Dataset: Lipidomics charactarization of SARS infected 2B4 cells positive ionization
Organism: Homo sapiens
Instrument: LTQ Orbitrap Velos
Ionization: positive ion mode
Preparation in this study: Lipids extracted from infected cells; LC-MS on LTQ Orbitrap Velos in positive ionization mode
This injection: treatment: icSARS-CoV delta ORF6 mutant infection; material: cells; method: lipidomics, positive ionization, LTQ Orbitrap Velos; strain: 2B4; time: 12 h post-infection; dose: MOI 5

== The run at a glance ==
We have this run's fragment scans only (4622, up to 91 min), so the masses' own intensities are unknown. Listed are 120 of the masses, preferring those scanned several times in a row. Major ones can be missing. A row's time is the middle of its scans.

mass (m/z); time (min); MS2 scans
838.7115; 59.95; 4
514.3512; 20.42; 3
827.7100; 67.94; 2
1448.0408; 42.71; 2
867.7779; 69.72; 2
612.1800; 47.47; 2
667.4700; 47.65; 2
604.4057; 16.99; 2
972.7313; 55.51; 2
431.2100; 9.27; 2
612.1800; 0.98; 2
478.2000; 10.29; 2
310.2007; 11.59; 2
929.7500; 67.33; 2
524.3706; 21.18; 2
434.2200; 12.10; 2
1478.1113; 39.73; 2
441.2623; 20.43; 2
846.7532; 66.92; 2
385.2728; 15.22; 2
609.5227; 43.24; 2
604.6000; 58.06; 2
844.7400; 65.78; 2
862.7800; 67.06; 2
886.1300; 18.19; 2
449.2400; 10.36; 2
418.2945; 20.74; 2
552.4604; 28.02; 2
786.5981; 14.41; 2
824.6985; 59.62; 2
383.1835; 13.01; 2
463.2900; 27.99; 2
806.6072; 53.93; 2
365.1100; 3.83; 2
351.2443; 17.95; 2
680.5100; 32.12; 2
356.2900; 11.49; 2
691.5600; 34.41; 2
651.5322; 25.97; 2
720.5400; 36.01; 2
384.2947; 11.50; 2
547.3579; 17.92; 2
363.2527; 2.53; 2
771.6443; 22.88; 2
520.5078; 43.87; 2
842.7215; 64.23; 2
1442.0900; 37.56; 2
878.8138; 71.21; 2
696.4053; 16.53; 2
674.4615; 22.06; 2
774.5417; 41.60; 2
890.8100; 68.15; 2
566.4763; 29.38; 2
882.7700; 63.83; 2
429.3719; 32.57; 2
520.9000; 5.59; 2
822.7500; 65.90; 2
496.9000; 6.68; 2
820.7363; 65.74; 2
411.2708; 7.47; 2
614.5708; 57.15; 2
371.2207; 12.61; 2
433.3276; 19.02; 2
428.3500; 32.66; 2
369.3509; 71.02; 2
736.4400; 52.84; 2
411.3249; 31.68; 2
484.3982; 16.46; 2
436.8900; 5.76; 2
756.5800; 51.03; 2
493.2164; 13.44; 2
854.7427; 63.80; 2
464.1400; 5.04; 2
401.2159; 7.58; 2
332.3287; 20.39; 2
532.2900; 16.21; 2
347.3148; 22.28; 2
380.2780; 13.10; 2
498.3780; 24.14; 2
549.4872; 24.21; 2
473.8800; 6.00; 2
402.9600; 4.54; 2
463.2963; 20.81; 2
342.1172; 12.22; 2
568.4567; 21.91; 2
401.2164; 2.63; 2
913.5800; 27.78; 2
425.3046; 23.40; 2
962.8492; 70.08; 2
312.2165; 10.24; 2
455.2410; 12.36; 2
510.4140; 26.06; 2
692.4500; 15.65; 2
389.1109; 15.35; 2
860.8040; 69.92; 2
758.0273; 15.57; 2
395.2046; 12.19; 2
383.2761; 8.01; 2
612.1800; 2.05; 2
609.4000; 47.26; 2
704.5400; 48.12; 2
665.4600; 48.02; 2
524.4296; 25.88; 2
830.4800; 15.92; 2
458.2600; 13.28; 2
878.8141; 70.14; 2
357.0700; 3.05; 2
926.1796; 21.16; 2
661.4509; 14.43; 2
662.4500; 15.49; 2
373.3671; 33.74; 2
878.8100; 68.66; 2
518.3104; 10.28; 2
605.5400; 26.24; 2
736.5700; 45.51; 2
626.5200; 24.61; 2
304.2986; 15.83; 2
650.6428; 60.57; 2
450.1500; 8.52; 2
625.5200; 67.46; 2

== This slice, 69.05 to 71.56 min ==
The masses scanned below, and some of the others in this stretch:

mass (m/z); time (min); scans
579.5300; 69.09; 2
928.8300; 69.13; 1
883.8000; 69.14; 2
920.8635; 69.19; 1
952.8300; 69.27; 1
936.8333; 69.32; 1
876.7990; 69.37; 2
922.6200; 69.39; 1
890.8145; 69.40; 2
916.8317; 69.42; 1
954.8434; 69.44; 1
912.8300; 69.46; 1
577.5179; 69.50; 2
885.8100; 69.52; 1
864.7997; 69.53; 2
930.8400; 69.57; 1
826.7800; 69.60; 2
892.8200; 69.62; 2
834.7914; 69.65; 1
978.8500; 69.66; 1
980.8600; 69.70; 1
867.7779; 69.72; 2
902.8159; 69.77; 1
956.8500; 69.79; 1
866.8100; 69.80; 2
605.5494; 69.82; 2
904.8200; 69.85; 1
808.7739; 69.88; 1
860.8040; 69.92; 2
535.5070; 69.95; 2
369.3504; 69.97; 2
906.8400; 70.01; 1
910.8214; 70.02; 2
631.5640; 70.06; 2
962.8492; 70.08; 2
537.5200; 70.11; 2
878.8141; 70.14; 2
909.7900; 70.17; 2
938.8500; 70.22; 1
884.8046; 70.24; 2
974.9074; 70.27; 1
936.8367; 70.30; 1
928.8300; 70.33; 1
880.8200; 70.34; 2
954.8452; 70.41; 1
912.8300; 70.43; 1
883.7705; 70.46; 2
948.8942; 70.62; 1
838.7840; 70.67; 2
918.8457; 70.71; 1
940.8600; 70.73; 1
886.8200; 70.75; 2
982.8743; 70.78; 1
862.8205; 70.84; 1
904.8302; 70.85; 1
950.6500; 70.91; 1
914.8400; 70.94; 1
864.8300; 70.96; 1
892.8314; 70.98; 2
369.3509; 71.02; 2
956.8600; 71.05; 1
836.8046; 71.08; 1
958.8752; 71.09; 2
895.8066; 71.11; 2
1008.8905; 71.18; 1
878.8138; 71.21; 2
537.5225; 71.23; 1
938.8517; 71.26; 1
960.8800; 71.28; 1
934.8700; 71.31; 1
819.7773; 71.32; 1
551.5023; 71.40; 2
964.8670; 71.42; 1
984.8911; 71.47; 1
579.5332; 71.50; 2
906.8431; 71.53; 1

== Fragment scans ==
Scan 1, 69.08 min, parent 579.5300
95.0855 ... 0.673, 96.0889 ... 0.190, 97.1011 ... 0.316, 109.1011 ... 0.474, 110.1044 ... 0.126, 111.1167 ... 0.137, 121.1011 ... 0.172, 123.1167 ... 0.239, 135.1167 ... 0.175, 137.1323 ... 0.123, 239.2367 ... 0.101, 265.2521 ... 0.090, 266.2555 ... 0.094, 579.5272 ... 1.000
Low-mass fragments fit 135.1167 C10H15+, 123.1167 C9H15+, 109.1011 C8H13+, 97.1011 C7H13+, 95.0855 C7H11+. No confident formula. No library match.

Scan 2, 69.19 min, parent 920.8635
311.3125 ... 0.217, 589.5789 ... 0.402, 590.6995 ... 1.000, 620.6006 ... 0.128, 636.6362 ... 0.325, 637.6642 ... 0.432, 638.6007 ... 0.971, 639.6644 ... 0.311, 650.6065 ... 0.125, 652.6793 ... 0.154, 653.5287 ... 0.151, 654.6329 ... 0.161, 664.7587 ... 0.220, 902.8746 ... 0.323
Fragment formulas: 650.6065 C41H80NO4+, 639.6644 C42H87O3+. Tentative composition C58H114NO6+.

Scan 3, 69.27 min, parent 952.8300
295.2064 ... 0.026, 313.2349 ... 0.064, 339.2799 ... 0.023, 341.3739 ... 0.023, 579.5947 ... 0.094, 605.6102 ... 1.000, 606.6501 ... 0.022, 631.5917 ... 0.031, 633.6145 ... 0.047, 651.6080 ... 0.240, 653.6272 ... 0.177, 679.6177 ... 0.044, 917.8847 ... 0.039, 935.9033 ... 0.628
Ion formula C61H110NO6+; adduct and structure open. This scan alone may not settle the call.

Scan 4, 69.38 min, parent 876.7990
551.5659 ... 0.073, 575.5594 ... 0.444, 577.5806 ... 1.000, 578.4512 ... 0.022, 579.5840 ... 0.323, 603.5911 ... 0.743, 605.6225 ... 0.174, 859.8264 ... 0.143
Ion formula C55H106NO6+; adduct and structure open. This scan alone may not settle the call.

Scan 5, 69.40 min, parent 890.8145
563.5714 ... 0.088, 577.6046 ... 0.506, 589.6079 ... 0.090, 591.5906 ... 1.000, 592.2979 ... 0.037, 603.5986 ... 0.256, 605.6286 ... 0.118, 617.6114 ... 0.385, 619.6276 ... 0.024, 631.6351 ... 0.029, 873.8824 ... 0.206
Tentative composition C56H108NO6+.

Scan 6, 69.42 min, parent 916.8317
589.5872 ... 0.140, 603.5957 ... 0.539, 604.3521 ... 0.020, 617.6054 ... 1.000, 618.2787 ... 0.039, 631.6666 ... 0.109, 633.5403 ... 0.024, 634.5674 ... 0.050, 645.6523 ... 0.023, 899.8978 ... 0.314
Tentative composition C58H110NO6+. This scan alone may not settle the call.

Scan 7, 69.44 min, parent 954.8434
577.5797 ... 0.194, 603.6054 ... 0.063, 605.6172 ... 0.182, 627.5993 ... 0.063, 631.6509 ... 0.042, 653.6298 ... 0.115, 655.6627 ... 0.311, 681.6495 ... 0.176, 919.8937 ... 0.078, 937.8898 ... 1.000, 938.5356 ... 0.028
Ion formula C61H112NO6+; adduct and structure open. This scan alone may not settle the call. Much of the strong signal is not assigned to this ion.

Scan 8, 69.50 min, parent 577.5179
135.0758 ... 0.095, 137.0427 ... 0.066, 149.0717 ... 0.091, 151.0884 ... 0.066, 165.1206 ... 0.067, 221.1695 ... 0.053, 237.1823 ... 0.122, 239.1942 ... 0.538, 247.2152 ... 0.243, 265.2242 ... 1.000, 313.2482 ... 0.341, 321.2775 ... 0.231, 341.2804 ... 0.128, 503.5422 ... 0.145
Ion formula C37H69O4+; adduct and structure open. This scan alone may not settle the call. Much of the strong signal is not assigned to this ion.

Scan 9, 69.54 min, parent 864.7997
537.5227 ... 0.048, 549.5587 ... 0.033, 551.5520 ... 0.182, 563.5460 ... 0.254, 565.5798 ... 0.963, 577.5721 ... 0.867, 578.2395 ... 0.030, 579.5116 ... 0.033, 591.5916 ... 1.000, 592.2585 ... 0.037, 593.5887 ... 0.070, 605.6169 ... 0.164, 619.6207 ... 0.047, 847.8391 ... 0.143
Tentative composition C54H106NO6+. This scan alone may not settle the call.

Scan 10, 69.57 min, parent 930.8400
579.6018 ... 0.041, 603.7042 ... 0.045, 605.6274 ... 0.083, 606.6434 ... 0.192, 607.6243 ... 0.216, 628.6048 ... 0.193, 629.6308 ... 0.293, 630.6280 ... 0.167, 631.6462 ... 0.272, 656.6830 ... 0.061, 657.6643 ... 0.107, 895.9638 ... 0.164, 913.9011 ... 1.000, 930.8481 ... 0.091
Tentative composition C59H110NO6+. The selected precursor is its M+2 isotope peak.

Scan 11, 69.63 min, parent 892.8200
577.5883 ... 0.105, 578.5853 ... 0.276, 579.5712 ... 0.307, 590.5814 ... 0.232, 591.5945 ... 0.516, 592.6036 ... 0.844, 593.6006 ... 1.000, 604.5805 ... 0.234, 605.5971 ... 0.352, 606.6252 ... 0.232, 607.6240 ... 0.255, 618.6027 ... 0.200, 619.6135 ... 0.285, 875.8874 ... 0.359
Tentative composition C56H108NO6+. The selected precursor is its M+2 isotope peak.

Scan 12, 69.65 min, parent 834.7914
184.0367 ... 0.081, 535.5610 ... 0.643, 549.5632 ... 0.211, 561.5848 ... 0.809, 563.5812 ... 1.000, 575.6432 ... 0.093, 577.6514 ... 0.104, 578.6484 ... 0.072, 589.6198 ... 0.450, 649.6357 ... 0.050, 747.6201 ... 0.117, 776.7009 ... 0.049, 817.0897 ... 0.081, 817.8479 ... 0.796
Tentative composition C53H104NO5+. This scan alone may not settle the call.

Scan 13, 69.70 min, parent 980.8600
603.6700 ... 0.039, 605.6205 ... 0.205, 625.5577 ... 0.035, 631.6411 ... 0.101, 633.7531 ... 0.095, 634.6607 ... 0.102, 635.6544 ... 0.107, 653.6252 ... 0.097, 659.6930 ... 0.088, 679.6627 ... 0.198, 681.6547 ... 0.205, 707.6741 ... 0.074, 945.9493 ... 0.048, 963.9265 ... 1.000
Peaks explained: 681.6547 C47H85O2+, 653.6252 C45H81O2+, 631.6411 C43H83O2+, 605.6205 C41H81O2+. Tentative composition C63H114NO6+. Much of the strong signal is not assigned to this ion.

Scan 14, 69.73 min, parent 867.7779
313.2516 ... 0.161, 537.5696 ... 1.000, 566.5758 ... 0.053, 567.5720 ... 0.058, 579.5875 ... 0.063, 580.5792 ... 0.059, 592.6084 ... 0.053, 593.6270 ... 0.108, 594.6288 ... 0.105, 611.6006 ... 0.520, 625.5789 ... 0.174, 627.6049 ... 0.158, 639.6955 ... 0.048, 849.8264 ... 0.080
Tentative composition C57H103O5+. This scan alone may not settle the call.

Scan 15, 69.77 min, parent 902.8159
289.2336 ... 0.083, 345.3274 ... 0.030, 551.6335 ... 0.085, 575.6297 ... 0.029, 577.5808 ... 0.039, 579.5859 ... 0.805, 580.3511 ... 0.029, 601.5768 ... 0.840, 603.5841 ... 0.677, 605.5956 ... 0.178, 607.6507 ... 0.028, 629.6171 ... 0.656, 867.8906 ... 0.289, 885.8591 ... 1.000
Ion formula C57H108NO6+; adduct and structure open.

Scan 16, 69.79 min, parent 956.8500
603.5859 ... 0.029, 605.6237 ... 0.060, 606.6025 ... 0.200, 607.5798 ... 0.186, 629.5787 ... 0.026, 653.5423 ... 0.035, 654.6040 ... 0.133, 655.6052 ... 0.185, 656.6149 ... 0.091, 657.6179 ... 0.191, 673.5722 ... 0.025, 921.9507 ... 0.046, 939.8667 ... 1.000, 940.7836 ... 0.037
Tentative composition C61H112NO6+. The selected precursor is its M+2 isotope peak.

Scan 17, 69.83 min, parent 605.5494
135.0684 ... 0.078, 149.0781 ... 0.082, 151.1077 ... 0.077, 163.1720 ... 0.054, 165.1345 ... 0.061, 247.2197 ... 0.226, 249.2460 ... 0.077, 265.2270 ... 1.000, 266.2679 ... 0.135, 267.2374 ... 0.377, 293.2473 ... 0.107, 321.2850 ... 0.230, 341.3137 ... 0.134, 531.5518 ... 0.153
Ion formula C39H73O4+; adduct and structure open. This scan alone may not settle the call.

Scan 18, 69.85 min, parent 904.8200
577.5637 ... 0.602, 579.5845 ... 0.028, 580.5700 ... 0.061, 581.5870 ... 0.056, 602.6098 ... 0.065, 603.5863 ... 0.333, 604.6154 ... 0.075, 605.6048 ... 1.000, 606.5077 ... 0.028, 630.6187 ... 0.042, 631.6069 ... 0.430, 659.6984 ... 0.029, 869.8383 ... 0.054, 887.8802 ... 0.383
Ion formula C57H108NO6+; adduct and structure open. The selected precursor is its M+2 isotope peak.

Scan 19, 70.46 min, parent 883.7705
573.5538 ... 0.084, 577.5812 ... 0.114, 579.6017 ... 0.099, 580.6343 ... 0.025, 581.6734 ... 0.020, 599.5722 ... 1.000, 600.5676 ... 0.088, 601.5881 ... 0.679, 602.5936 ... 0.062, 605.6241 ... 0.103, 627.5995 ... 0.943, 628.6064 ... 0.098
Likely formula C55H104O6 ([M+Na]+, ion C55H104NaO6+). This scan alone may not settle the call.

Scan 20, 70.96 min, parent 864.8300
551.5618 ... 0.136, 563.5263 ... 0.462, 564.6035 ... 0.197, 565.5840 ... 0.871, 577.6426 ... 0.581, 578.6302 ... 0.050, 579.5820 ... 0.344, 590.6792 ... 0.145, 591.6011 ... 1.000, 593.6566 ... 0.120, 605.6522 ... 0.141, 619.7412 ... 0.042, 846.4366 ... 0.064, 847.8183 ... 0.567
Tentative composition C55H108NO5+. The selected precursor is its M+2 isotope peak.

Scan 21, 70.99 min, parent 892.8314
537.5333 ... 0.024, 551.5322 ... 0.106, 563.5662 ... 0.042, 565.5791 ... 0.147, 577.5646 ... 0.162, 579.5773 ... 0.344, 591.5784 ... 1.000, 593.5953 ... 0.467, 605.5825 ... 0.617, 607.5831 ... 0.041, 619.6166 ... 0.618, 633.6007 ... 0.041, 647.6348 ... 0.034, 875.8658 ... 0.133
Tentative composition C56H110NO6+. This scan alone may not settle the call.

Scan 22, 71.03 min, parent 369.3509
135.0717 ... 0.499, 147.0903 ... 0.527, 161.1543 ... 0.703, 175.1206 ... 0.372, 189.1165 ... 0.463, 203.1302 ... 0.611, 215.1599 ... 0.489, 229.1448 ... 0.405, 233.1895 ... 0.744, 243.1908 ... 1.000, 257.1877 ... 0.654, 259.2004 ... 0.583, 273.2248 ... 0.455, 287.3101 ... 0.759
Ion formula C27H45+; adduct and structure open. This scan alone may not settle the call. Much of the strong signal is not assigned to this ion.

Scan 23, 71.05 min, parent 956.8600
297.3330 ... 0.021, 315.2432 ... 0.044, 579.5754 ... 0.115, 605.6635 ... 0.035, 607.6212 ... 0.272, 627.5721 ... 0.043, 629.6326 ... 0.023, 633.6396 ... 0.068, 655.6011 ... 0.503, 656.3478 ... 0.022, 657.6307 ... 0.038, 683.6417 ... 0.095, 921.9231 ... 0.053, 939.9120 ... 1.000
Tentative composition C61H114NO6+. This scan alone may not settle the call. Much of the strong signal is not assigned to this ion.

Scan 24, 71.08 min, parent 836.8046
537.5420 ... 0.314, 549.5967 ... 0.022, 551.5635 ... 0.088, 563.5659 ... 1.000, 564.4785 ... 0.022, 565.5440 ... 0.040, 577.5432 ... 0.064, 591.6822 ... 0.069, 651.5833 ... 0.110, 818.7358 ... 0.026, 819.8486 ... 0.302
Tentative composition C53H106NO5+. This scan alone may not settle the call.

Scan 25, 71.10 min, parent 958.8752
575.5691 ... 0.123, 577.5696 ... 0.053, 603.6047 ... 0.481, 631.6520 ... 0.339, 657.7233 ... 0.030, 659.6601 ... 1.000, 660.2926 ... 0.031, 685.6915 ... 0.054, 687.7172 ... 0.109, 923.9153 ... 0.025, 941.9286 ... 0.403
Tentative composition C61H116NO6+. This scan alone may not settle the call.

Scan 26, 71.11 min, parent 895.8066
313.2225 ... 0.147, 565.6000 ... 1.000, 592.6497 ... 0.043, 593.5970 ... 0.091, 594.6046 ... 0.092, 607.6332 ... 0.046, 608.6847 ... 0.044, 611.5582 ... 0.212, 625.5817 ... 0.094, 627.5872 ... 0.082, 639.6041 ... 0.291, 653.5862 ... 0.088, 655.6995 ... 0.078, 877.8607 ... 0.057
Ion formula C59H107O5+; adduct and structure open. This scan alone may not settle the call. Much of the strong signal is not assigned to this ion.

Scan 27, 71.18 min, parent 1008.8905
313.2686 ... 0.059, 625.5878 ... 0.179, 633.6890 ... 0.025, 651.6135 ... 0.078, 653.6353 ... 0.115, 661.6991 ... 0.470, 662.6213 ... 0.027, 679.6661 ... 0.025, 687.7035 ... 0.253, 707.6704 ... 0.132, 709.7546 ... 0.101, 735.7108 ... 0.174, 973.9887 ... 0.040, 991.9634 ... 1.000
Tentative composition C65H118NO6+. This scan alone may not settle the call.

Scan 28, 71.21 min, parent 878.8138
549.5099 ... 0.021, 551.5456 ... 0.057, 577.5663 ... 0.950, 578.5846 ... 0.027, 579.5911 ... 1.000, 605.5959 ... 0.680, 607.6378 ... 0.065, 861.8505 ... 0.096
Ion formula C55H108NO6+; adduct and structure open. This scan alone may not settle the call.

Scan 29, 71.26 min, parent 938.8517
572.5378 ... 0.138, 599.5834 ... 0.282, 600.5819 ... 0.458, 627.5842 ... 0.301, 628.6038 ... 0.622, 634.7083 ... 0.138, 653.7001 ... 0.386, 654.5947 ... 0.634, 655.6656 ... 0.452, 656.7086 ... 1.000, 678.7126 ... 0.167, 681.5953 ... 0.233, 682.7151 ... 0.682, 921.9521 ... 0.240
Fragment formulas: 678.7126 C45H92NO2+, 656.7086 C46H90N+, 628.6038 C42H78NO2+. Tentative composition C61H112NO5+.

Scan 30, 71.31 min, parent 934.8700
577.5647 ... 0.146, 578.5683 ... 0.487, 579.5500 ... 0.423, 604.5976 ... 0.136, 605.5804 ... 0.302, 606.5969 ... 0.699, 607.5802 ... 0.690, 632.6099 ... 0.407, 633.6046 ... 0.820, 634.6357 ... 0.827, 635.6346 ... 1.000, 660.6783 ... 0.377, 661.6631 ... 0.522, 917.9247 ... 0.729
Tentative composition C59H114NO6+. The selected precursor is its M+2 isotope peak.

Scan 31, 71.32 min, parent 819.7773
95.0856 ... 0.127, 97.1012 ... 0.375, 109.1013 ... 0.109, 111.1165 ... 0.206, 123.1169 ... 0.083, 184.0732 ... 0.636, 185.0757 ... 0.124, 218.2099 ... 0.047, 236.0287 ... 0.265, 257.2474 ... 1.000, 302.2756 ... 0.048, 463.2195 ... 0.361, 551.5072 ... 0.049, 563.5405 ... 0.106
Low-mass fragments fit 123.1169 C9H15+, 111.1165 C8H15+, 109.1013 C8H13+, 97.1012 C7H13+, 95.0856 C7H11+. No confident formula. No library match.

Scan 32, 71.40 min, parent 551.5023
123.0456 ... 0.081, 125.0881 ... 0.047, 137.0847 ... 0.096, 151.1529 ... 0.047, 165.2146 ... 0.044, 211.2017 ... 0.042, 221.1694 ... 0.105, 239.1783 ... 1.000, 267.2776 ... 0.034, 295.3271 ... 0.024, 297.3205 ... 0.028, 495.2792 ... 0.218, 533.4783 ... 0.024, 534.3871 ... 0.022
Ion formula C35H67O4+; adduct and structure open. This scan alone may not settle the call.

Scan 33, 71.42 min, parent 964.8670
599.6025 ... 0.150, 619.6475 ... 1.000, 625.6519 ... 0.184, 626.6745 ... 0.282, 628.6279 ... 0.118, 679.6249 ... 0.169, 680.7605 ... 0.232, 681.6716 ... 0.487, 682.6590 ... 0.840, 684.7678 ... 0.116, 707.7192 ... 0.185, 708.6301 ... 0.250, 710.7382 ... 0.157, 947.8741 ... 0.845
Tentative composition C63H114NO5+. Another ion of the same compound would help confirm this.

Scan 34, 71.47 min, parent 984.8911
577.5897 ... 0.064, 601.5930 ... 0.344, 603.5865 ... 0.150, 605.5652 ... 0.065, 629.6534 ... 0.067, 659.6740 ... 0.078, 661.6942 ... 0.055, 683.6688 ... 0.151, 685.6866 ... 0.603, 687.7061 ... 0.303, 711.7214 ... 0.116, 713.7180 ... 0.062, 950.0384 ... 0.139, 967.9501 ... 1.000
Fragments: 711.7214 C46H95O4+, 685.6866 C47H89O2+, 683.6688 C47H87O2+, 601.5930 C41H77O2+. Tentative composition C63H118NO6+.

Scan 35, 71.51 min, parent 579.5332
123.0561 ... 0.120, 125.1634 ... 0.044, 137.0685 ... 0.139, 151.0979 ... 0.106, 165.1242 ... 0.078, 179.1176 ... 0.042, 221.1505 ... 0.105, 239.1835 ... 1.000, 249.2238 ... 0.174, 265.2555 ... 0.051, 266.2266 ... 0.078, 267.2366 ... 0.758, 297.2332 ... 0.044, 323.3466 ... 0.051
Ion formula C37H71O4+; adduct and structure open. This scan alone may not settle the call.

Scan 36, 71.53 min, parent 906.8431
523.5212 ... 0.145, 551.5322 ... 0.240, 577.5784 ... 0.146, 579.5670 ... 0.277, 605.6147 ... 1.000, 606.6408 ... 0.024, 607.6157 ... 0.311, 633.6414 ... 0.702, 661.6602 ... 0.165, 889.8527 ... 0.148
Ion formula C57H112NO6+; adduct and structure open. This scan alone may not settle the call.

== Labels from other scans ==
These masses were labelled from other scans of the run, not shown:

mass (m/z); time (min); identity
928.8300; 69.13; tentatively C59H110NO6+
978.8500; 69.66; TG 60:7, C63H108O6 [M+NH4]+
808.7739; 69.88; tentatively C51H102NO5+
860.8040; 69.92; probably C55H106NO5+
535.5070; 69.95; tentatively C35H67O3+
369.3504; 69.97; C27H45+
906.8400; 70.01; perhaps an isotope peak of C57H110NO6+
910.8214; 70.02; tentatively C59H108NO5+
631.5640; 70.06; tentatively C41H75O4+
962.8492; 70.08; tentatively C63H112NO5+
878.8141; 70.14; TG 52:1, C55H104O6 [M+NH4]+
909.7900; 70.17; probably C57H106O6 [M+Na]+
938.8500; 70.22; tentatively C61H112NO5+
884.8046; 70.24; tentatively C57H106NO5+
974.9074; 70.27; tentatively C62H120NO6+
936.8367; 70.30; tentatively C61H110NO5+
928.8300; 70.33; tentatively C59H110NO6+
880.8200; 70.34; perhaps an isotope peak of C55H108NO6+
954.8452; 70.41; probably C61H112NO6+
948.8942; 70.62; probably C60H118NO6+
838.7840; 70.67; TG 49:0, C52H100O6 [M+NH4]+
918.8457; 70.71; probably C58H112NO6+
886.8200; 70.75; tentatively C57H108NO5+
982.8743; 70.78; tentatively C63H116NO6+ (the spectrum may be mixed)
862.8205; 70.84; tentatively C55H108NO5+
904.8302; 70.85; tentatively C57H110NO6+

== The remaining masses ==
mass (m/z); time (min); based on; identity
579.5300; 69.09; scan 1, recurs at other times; unknown (perhaps background, or a peak's tail)
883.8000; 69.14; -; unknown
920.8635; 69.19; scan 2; tentatively C58H114NO6+
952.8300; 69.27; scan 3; probably C61H110NO6+
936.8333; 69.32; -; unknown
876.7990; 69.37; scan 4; probably C55H106NO6+
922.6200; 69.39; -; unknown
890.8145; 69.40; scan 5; tentatively C56H108NO6+
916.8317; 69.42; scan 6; tentatively C58H110NO6+
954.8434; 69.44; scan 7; probably C61H112NO6+ (the spectrum may be mixed)
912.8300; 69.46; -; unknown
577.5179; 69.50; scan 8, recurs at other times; probably C37H69O4+ (the spectrum may be mixed) (perhaps background, or a peak's tail)
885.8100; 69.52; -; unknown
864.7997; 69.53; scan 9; tentatively C54H106NO6+
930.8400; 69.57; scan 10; perhaps an isotope peak of C59H110NO6+
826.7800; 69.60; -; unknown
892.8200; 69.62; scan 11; perhaps an isotope peak of C56H108NO6+
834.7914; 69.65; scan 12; tentatively C53H104NO5+
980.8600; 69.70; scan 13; tentatively C63H114NO6+ (the spectrum may be mixed)
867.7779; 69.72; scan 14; tentatively C57H103O5+
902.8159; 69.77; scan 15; probably C57H108NO6+
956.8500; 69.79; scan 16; perhaps an isotope peak of C61H112NO6+
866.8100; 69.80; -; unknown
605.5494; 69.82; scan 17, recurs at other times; probably C39H73O4+ (perhaps background, or a peak's tail)
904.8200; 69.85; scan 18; perhaps an isotope peak of C57H108NO6+
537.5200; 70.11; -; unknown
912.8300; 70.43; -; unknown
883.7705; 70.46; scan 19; probably C55H104O6 [M+Na]+
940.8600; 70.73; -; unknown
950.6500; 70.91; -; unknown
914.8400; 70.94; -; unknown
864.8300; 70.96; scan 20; perhaps an isotope peak of C55H108NO5+
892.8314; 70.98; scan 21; tentatively C56H110NO6+
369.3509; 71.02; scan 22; probably C27H45+ (the spectrum may be mixed)
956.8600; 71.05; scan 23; tentatively C61H114NO6+ (the spectrum may be mixed)
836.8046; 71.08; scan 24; tentatively C53H106NO5+
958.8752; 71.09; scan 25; tentatively C61H116NO6+
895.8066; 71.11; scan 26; probably C59H107O5+ (the spectrum may be mixed)
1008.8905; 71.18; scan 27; tentatively C65H118NO6+
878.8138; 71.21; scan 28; probably C55H108NO6+
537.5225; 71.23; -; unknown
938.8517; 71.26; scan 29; tentatively C61H112NO5+
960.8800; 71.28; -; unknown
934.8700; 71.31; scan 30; perhaps an isotope peak of C59H114NO6+
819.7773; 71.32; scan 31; unknown
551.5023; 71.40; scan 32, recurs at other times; probably C35H67O4+ (perhaps background, or a peak's tail)
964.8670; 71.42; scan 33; tentatively C63H114NO5+
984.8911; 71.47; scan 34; tentatively C63H118NO6+
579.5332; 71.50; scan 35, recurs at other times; probably C37H71O4+ (perhaps background, or a peak's tail)
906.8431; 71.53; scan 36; probably C57H112NO6+